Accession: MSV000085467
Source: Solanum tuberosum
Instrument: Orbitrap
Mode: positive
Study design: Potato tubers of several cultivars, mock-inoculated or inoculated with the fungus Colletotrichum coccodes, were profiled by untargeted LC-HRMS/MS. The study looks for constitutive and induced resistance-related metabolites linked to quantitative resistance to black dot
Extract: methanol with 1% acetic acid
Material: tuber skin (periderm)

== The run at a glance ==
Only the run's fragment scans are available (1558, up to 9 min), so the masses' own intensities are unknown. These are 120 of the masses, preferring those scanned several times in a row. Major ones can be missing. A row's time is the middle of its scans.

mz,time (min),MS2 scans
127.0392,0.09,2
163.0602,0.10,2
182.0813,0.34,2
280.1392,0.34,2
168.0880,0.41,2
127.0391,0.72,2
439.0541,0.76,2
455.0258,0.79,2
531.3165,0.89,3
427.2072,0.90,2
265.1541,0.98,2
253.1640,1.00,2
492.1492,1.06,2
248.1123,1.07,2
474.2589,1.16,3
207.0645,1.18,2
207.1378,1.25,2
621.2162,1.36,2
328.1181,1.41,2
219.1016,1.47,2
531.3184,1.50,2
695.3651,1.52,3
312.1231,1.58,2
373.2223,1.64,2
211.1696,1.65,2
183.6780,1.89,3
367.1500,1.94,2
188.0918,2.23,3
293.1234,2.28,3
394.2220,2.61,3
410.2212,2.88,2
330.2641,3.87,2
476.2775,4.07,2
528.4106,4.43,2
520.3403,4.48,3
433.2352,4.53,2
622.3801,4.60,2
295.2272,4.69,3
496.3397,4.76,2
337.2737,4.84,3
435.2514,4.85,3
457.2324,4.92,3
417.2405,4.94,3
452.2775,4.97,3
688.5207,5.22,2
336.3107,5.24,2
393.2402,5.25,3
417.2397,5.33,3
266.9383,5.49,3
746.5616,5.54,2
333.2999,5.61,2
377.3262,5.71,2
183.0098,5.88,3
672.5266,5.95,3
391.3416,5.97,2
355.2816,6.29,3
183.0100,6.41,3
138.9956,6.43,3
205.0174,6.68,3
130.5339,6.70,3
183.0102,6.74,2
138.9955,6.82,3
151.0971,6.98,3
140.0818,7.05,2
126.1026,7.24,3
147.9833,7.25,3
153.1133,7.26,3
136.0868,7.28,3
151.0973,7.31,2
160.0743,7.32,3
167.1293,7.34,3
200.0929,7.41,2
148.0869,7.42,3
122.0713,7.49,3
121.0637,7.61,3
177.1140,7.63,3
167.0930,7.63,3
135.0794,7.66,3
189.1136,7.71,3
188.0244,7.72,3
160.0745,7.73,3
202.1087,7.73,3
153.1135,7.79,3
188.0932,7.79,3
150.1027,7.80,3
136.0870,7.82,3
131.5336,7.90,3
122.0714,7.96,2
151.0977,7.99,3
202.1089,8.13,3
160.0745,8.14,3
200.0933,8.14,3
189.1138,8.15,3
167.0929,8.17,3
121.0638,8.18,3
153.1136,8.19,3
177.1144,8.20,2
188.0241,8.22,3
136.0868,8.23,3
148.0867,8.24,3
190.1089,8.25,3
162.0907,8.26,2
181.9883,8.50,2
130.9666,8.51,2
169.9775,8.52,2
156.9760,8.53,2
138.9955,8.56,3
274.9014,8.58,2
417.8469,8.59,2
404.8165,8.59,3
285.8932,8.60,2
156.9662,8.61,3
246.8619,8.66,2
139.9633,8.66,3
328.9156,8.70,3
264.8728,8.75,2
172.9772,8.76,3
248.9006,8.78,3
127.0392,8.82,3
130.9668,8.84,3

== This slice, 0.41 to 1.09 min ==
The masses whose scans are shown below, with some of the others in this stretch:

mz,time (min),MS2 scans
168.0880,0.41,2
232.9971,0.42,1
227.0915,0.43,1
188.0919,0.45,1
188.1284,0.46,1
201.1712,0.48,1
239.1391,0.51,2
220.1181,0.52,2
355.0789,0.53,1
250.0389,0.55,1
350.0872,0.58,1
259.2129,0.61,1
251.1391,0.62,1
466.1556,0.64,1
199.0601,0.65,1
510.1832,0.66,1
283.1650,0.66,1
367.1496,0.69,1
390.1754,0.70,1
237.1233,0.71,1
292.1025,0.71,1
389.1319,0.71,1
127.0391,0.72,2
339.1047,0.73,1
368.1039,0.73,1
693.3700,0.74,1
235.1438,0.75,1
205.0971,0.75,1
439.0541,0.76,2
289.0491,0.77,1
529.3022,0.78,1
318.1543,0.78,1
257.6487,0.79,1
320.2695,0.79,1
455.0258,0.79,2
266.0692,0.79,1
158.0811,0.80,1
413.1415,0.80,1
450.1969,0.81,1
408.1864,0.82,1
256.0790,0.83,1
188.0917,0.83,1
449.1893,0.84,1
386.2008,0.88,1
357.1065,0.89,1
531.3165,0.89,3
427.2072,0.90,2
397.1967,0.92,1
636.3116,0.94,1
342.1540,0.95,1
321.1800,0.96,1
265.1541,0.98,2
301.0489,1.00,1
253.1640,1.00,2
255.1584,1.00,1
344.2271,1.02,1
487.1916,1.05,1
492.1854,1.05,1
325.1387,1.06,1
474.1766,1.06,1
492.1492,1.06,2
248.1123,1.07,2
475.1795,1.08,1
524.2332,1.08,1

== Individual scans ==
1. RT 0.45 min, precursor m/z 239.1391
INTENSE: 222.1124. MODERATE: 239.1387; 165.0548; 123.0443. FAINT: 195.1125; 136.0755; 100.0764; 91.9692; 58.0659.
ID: [M+H]+ of C12H18N2O3, probably N-(3-aminopropyl)-3-(3,4-dihydroxyphenyl)propanimidic acid, NCCCNC(=O)CCc1ccc(O)c(O)c1. Estimated probability 0.72. Likely class: Phenols.
Chance of each structure for C12H18N2O3 [M+H]+:
- 0.72 N-(3-aminopropyl)-3-(3,4-dihydroxyphenyl)propanimidic acid, NCCCNC(=O)CCc1ccc(O)c(O)c1
- 0.28 not listed
Peaks:
- 239.1387 = precursor
- 222.1124 = C12H16NO3+ (NH3 lost)
- 165.0548 = C9H9O3+ (*C(=O)CCc1ccc(O)c(O)c1)
- 123.0443 = C7H7O2+ (*Cc1ccc(O)c(O)c1)

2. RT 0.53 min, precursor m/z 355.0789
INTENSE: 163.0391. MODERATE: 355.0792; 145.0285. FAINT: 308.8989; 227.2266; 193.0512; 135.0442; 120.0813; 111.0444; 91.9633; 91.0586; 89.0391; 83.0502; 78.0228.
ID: Best ion formula, uncertain: C17H16NaO7+. Estimated probability 0.72.
Chance of each structure for C17H16O7 [M+Na]+:
- 0.14 O=C(C=Cc1ccc(O)c(O)c1)OCC(O)c1ccc(O)c(O)c1 (in silico)
- 0.86 not listed
Peaks:
- 355.0792 = precursor
- 163.0391 = C9H7O3+
- 145.0285 = C9H5O2+
- 135.0442 = C8H7O2+
- 111.0444 = C6H7O2+
- 83.0502 = C5H7O+

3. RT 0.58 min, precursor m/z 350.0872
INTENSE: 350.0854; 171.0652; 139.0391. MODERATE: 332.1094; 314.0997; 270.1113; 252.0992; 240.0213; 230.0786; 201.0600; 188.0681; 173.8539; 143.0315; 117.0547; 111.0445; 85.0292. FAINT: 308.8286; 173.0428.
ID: Small ions: 139.0391 C7H7O3+, 117.0547 C5H9O3+, 111.0445 C6H7O2+, 85.0292 C4H5O2+. Formula: undetermined. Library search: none.

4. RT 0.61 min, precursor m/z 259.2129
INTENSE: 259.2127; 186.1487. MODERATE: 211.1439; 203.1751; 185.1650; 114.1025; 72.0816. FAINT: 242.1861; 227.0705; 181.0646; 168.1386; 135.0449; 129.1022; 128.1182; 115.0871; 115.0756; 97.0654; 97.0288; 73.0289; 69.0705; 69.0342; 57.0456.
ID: Likely formula C12H26N4O2 ([M+H]+, ion C12H27N4O2+). Estimated probability 0.76.
Peaks:
- 259.2127 = precursor
- 242.1861 = C12H24N3O2+ (NH3 lost)
- 203.1751 = C10H23N2O2+ (C2H4N2 lost)
- 186.1487 = C10H20NO2+ (C2H7N3 lost)
- 185.1650 = C10H21N2O+ (C2H6N2O lost)
- 168.1386 = C10H18NO+ (C2H9N3O lost)
- 135.0449 = C8H7O2+
- 129.1022 = C6H13N2O+
- 128.1182 = C6H14N3+
- 115.0871 = C5H11N2O+
- 115.0756 = C6H11O2+
- 114.1025 = C5H12N3+
- 97.0654 = C6H9O+
- 97.0288 = C5H5O2+
- 73.0289 = C3H5O2+
- 72.0816 = C4H10N+
- 69.0705 = C5H9+
- 69.0342 = C4H5O+
- 57.0456 = C2H5N2+

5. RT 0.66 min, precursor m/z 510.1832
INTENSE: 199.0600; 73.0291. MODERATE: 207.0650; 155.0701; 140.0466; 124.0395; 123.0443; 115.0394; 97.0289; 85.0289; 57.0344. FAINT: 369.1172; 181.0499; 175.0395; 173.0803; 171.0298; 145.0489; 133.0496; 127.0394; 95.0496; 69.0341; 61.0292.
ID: Composition C20H32NO14+; not identified further. Estimated probability 1.00. Likely class: Tannins.
Peaks:
- 369.1172 = C17H21O9+
- 207.0650 = C11H11O4+
- 199.0600 = C9H11O5+
- 181.0499 = C9H9O4+
- 175.0395 = C10H7O3+
- 173.0803 = C8H13O4+
- 171.0298 = C7H7O5+
- 155.0701 = C8H11O3+
- 145.0489 = C6H9O4+
- 140.0466 = C7H8O3+•
- 133.0496 = C5H9O4+
- 127.0394 = C6H7O3+
- 123.0443 = C7H7O2+
- 115.0394 = C5H7O3+
- 97.0289 = C5H5O2+
- 95.0496 = C6H7O+
- 85.0289 = C4H5O2+
- 73.0291 = C3H5O2+
- 69.0341 = C4H5O+
- 61.0292 = C2H5O2+
- 57.0344 = C3H5O+

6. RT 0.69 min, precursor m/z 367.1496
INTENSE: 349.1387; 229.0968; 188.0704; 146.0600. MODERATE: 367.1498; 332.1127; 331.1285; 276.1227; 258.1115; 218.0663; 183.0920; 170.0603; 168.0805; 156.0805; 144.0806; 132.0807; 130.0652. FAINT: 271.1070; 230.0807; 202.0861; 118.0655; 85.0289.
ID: [M+H]+ of C17H22N2O7; best candidate, uncertain: 1-beta-D-Glucopyranosyl-L-tryptophan, NC(Cc1cn(C2OC(CO)C(O)C(O)C2O)c2ccccc12)C(=O)O. Estimated probability 0.70. Likely class: Nucleoside and nucleotide analogues.
Chance of each structure for C17H22N2O7 [M+H]+:
- 0.70 1-beta-D-Glucopyranosyl-L-tryptophan, NC(Cc1cn(C2OC(CO)C(O)C(O)C2O)c2ccccc12)C(=O)O
- 0.09 Tryptophan 2-C-mannoside, NC(Cc1c(C2OC(CO)C(O)C(O)C2O)[nH]c2ccccc12)C(=O)O
- 0.21 not listed
Peaks:
- 367.1498 = precursor
- 349.1387 = C17H21N2O6+ (H2O lost)
- 332.1127 = C17H18NO6+ (H2O + NH3 lost)
- 331.1285 = C17H19N2O5+ (2 H2O lost)
- 276.1227 = C15H18NO4+ (C2H5NO3 lost)
- 230.0807 = C13H12NO3+
- 229.0968 = C13H13N2O2+
- 218.0663 = C8H12NO6+
- 202.0861 = C12H12NO2+
- 188.0704 = C11H10NO2+
- 183.0920 = C12H11N2+
- 170.0603 = C11H8NO+
- 168.0805 = C12H10N+
- 156.0805 = C11H10N+
- 146.0600 = C9H8NO+
- 144.0806 = C10H10N+
- 132.0807 = C9H10N+
- 130.0652 = C9H8N+
- 118.0655 = C8H8N+
- 85.0289 = C4H5O2+

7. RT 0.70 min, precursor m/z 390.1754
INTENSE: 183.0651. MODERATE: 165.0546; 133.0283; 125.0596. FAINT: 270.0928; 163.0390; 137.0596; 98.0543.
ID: Best ion formula, uncertain: C17H28NO9+. Estimated probability 0.72.
Peaks:
- 183.0651 = C9H11O4+
- 165.0546 = C9H9O3+
- 137.0596 = C8H9O2+
- 133.0283 = C8H5O2+
- 125.0596 = C7H9O2+

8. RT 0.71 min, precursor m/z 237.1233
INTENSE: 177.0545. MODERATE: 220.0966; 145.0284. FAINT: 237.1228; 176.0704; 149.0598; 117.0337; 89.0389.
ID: Likely formula C12H16N2O3 ([M+H]+, ion C12H17N2O3+). Estimated probability 0.98. Likely class: Cinnamic acids and derivatives.
Chance of each structure for C12H16N2O3 [M+H]+:
- 0.18 COc1cc(C=CC(=O)NCCN)ccc1O (in silico)
- 0.82 not listed
Peaks:
- 237.1228 = precursor
- 220.0966 = C12H14NO3+ (NH3 lost)
- 177.0545 = C10H9O3+ (C2H8N2 lost)
- 145.0284 = C9H5O2+
- 117.0337 = C8H5O+

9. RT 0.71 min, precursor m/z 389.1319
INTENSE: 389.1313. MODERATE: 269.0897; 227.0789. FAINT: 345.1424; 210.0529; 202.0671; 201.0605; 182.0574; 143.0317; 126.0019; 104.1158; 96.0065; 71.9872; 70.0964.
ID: Appears at about the same time as scan 6, and the two masses fit one molecule, C17H22N2O7, as [M+H]+ there and [M+Na]+ here. So this ion is probably C17H22N2NaO7+.
Chance of each structure for C17H22N2O7 [M+Na]+:
- 0.20 O=CC(NC(Cc1c[nH]c2ccccc12)C(=O)O)C(O)C(O)C(O)CO (in silico)
- 0.07 O=C(O)C(Cc1c[nH]c2ccccc12)NCC(=O)C(O)C(O)C(O)CO
- 0.73 not listed
Peaks:
- 389.1313 = precursor
- 345.1424 = C16H22N2NaO5+ (CO2 lost)
- 269.0897 = C13H14N2NaO3+
- 227.0789 = C11H12N2NaO2+
- 210.0529 = C11H9NNaO2+
- 182.0574 = C10H9NNaO+
- 143.0317 = C4H8NaO4+
- 96.0065 = C2H3NNaO2+

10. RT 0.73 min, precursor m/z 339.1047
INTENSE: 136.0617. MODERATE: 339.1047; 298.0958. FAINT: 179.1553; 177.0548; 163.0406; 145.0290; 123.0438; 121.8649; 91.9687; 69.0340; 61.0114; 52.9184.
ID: Best ion formula, uncertain: C14H20NaO8+. This ion alone may not settle the call. Some main peaks are unassigned, so the spectrum may be mixed.

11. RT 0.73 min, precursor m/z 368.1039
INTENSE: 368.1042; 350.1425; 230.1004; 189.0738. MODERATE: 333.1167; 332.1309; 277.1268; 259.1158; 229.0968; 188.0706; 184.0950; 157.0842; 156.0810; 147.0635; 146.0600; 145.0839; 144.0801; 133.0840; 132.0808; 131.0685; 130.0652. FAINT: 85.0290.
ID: Small ions: 156.0810 C11H10N+, 132.0808 C9H10N+, 130.0652 C9H8N+, 85.0290 C4H5O2+. Often a marker: 130.0652 (indole methylene); isomers are possible. Formula: undetermined. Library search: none.

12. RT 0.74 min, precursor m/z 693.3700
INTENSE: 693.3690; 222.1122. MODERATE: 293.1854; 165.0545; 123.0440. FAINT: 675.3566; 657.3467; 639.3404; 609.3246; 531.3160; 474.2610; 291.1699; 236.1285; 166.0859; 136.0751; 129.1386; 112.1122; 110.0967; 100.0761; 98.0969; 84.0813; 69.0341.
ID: Likely formula C34H52N4O11 ([M+H]+, ion C34H53N4O11+). Estimated probability 0.99. Likely class: Phenols.
Peaks:
- 693.3690 = precursor
- 474.2610 = C25H36N3O6+
- 293.1854 = C16H25N2O3+
- 222.1122 = C12H16NO3+
- 165.0545 = C9H9O3+
- 123.0440 = C7H7O2+
- 112.1122 = C7H14N+
- 84.0813 = C5H10N+

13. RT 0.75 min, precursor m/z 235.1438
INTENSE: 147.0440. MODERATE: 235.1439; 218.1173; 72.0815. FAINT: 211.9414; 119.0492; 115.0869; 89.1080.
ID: [M+H]+ of C13H18N2O2, probably Coumaroyl putrescin, NCCCCNC(=O)C=Cc1ccc(O)cc1. Estimated probability 0.90. Likely class: Cinnamic acids and derivatives.
Chance of each structure for C13H18N2O2 [M+H]+:
- 0.90 Coumaroyl putrescin, NCCCCNC(=O)C=Cc1ccc(O)cc1
- 0.10 not listed
Peaks:
- 235.1439 = precursor
- 218.1173 = C13H16NO2+ (NH3 lost)
- 147.0440 = C9H7O2+ coumaroyl acylium
- 119.0492 = C8H7O+ (*C=Cc1ccc(O)cc1)
- 89.1080 = C4H13N2+ (*NCCCCN)
- 72.0815 = C4H10N+ (*CCCCN)

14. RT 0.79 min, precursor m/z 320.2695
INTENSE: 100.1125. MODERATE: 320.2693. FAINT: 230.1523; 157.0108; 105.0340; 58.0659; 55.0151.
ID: Best ion formula, uncertain: C19H34N3O+. Estimated probability 0.67.
Chance of each structure for C19H33N3O [M+H]+:
- 0.09 N,N-bis[2-(diethylamino)ethyl]benzamide, CCN(CC)CCN(CCN(CC)CC)C(=O)c1ccccc1
- 0.03 CN(C)CCCCN(CCCCN(C)C)C(=O)c1ccccc1 (in silico)
- 0.88 not listed
Peaks:
- 320.2693 = precursor
- 100.1125 = C6H14N+

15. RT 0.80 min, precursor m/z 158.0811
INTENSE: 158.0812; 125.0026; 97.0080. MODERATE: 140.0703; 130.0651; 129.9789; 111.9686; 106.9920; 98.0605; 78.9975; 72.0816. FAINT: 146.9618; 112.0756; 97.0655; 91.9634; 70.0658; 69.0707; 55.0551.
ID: Composition C7H12NO3+; not identified further. This scan alone may not settle the call.

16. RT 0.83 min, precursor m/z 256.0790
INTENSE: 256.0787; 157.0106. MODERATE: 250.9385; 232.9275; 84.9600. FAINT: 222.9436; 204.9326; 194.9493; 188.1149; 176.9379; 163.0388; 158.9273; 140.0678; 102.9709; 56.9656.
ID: Likely formula C9H15NO6 ([M+Na]+, ion C9H15NNaO6+). Estimated probability 0.96. Likely class: Carboxylic acids and derivatives.
Chance of each structure for C9H15NO6 [M+Na]+:
- 0.46 CC(C)C(NC(=O)C(O)CC(=O)O)C(=O)O
- 0.08 2-(2-amino-3-methylbutanoyl)oxybutanedioic acid, CC(C)C(N)C(=O)OC(CC(=O)O)C(=O)O
- 0.06 CC(C)C(NC(=O)CC(O)C(=O)O)C(=O)O
- 0.06 2-[[2-(carboxymethoxy)acetyl]amino]-3-methylbutanoic acid, CC(C)C(NC(=O)COCC(=O)O)C(=O)O (in silico)
- 0.34 not listed
Peaks:
- 256.0787 = precursor
- 163.0388 = C9H7O3+
- 157.0106 = C4H6NaO5+ (C5H9NO lost)
- 140.0678 = C5H11NNaO2+

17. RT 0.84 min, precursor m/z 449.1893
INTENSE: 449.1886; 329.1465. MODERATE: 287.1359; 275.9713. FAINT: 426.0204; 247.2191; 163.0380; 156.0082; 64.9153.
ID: Likely formula C20H30N2O8 ([M+Na]+, ion C20H30N2NaO8+). This ion alone may not settle the call. Estimated probability 0.91.
Peaks:
- 449.1886 = precursor
- 329.1465 = C16H22N2NaO4+
- 287.1359 = C13H21NO6+•

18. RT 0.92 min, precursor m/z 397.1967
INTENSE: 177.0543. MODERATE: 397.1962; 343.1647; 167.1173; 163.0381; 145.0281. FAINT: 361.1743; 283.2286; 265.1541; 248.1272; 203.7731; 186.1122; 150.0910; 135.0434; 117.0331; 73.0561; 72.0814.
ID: Likely formula C19H28N2O7 ([M+H]+, ion C19H29N2O7+). Estimated probability 0.79.
Peaks:
- 397.1962 = precursor
- 343.1647 = C19H23N2O4+ (3 H2O lost)
- 177.0543 = C10H9O3+
- 167.1173 = C9H15N2O+
- 150.0910 = C9H12NO+
- 145.0281 = C9H5O2+
- 72.0814 = C4H10N+

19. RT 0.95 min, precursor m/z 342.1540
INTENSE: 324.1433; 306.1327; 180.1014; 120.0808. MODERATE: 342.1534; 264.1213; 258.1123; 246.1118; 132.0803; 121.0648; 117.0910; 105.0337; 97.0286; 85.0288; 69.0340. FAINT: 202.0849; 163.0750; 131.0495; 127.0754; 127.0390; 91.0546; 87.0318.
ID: Likely formula C16H23NO7 ([M+H]+, ion C16H24NO7+). Estimated probability 0.99. Likely class: Carboxylic acids and derivatives.
Chance of each structure for C16H23NO7 [M+H]+:
- 0.20 COC(=O)C(Cc1ccccc1)NCC(=O)C(O)C(O)C(O)CO
- 0.06 COC(=O)C(Cc1ccccc1)NCC1(O)OC(CO)C(O)C1O (in silico)
- 0.74 not listed
Peaks:
- 342.1534 = precursor
- 258.1123 = C15H16NO3+
- 180.1014 = C10H14NO2+
- 163.0750 = C10H11O2+
- 132.0803 = C9H10N+
- 131.0495 = C9H7O+
- 127.0754 = C7H11O2+
- 127.0390 = C6H7O3+
- 121.0648 = C8H9O+
- 120.0808 = C8H10N+
- 117.0910 = C6H13O2+
- 105.0337 = C7H5O+
- 97.0286 = C5H5O2+
- 91.0546 = C7H7+
- 85.0288 = C4H5O2+
- 69.0340 = C4H5O+

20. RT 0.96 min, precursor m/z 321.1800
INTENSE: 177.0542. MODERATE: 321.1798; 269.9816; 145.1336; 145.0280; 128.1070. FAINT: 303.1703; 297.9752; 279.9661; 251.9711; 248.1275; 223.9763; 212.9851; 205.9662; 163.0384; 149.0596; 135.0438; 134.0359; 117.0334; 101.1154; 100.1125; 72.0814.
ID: Likely formula C17H24N2O4 ([M+H]+, ion C17H25N2O4+). Estimated probability 0.94. Likely class: Cinnamic acids and derivatives.
Chance of each structure for C17H24N2O4 [M+H]+:
- 0.16 CCC(=O)NCCCCNC(=O)C=Cc1ccc(O)c(OC)c1 (in silico)
- 0.05 COc1cc(C=CC(=O)NCCCCCNC(C)=O)ccc1O (in silico)
- 0.79 not listed
Peaks:
- 321.1798 = precursor
- 177.0542 = C10H9O3+
- 163.0384 = C9H7O3+
- 145.1336 = C7H17N2O+
- 145.0280 = C9H5O2+
- 128.1070 = C7H14NO+
- 100.1125 = C6H14N+
- 72.0814 = C4H10N+

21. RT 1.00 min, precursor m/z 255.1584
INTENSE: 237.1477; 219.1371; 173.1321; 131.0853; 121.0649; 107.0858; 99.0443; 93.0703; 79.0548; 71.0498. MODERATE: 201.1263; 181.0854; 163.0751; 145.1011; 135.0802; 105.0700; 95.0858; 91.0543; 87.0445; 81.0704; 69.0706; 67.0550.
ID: Composition C14H23O4+; not identified further. Estimated probability 0.99.
Peaks:
- 181.0854 = C10H13O3+ (C4H10O lost)
- 173.1321 = C13H17+
- 145.1011 = C11H13+
- 135.0802 = C9H11O+
- 131.0853 = C10H11+
- 121.0649 = C8H9O+
- 107.0858 = C8H11+
- 105.0700 = C8H9+
- 99.0443 = C5H7O2+
- 95.0858 = C7H11+
- 93.0703 = C7H9+
- 91.0543 = C7H7+
- 87.0445 = C4H7O2+
- 81.0704 = C6H9+
- 79.0548 = C6H7+
- 71.0498 = C4H7O+
- 69.0706 = C5H9+
- 67.0550 = C5H7+

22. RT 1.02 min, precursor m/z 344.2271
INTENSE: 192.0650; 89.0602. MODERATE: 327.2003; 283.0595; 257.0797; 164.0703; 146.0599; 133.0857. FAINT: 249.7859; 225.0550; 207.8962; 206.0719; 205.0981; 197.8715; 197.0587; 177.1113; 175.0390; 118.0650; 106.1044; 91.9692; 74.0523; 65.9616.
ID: Best ion formula, uncertain: C14H34NO8+.

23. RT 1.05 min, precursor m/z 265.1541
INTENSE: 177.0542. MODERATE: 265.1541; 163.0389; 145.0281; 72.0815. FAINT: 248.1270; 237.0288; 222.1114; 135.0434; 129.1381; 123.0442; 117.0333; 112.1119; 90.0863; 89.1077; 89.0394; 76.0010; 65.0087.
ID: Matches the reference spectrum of Feruloylputrescine. Formula C14H20N2O3, ion [M+H]+, structure C(CCN)CNC(=O)C=Cc1ccc(O)c(OC)c1. (Cinnamic acids and derivatives).
Peaks:
- 265.1541 = precursor
- 177.0542 = C10H9O3+ feruloyl acylium
- 145.0281 = C9H5O2+
- 117.0333 = C8H5O+
- 89.1077 = C4H13N2+ (*NCCCCN)
- 72.0815 = C4H10N+ (*CCCCN)

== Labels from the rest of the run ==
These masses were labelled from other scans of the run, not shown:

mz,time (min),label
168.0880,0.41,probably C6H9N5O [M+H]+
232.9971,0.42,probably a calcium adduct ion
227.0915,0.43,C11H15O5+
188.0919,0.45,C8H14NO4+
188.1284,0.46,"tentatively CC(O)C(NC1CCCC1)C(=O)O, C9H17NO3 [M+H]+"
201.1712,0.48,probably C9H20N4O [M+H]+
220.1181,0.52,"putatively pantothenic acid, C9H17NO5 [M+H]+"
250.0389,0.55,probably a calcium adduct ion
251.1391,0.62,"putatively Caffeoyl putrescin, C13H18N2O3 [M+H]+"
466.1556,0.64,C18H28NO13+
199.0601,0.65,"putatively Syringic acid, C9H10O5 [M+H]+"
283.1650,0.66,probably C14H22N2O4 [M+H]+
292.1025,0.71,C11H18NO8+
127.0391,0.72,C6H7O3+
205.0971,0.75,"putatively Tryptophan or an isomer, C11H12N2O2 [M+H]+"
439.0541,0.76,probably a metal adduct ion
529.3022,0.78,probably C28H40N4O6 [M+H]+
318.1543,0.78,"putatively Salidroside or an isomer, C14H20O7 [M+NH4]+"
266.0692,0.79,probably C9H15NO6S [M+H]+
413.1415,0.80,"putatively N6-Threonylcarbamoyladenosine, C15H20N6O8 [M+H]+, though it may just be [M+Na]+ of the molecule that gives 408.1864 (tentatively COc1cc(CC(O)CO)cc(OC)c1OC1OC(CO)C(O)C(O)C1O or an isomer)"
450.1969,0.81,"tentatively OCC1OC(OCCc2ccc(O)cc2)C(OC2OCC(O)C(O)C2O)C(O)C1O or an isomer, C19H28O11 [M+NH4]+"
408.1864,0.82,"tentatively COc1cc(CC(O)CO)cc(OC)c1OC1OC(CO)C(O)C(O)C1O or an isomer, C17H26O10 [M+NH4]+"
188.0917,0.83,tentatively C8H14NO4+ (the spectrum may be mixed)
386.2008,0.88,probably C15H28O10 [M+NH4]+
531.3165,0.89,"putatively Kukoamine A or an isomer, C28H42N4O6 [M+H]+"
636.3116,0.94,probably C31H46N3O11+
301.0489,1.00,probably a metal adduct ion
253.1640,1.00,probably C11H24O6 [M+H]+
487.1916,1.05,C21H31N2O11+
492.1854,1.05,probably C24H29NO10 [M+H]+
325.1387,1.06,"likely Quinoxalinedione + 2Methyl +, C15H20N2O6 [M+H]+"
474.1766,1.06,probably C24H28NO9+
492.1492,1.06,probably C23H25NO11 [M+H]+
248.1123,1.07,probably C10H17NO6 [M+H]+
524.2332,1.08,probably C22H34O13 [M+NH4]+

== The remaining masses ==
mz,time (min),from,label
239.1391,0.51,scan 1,"likely N-(3-aminopropyl)-3-(3,4-dihydroxyphenyl)propanimidic acid, C12H18N2O3 [M+H]+"
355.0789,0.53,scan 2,tentatively C17H16NaO7+
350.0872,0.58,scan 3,not assigned
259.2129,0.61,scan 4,probably C12H26N4O2 [M+H]+
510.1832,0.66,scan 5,C20H32NO14+
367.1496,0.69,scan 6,"tentatively 1-beta-D-Glucopyranosyl-L-tryptophan, C17H22N2O7 [M+H]+"
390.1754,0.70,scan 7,tentatively C17H28NO9+
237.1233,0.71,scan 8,probably C12H16N2O3 [M+H]+
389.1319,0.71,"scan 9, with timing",probably [M+Na]+ of the molecule that gives 367.1496 (tentatively 1-beta-D-Glucopyranosyl-L-tryptophan)
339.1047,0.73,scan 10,tentatively C14H20NaO8+ (the spectrum may be mixed)
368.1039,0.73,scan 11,not assigned
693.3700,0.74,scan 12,probably C34H52N4O11 [M+H]+
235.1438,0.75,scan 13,"likely Coumaroyl putrescin, C13H18N2O2 [M+H]+"
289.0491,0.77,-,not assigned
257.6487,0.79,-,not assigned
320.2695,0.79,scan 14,tentatively C19H34N3O+
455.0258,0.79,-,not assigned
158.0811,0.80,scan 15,probably C7H12NO3+
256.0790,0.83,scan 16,probably C9H15NO6 [M+Na]+
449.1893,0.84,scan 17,probably C20H30N2O8 [M+Na]+
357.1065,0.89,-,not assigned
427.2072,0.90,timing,probably [M+H]+ of the molecule that gives 449.1893 (C20H30N2O8)
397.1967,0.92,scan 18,probably C19H28N2O7 [M+H]+
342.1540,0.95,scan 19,probably C16H23NO7 [M+H]+
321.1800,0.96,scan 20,probably C17H24N2O4 [M+H]+
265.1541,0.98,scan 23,"putatively Feruloylputrescine, C14H20N2O3 [M+H]+"
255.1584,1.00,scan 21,C14H23O4+
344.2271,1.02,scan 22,tentatively C14H34NO8+
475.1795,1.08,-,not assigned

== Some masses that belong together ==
- At 0.69 min, 2 masses probably come from one molecule, tentatively 1-beta-D-Glucopyranosyl-L-tryptophan (C17H22N2O7): 367.1496 [M+H]+ and 389.1319 [M+Na]+.
- At 0.84 min, 2 masses probably come from one molecule, C20H30N2O8: 449.1893 [M+Na]+ and 427.2072 [M+H]+.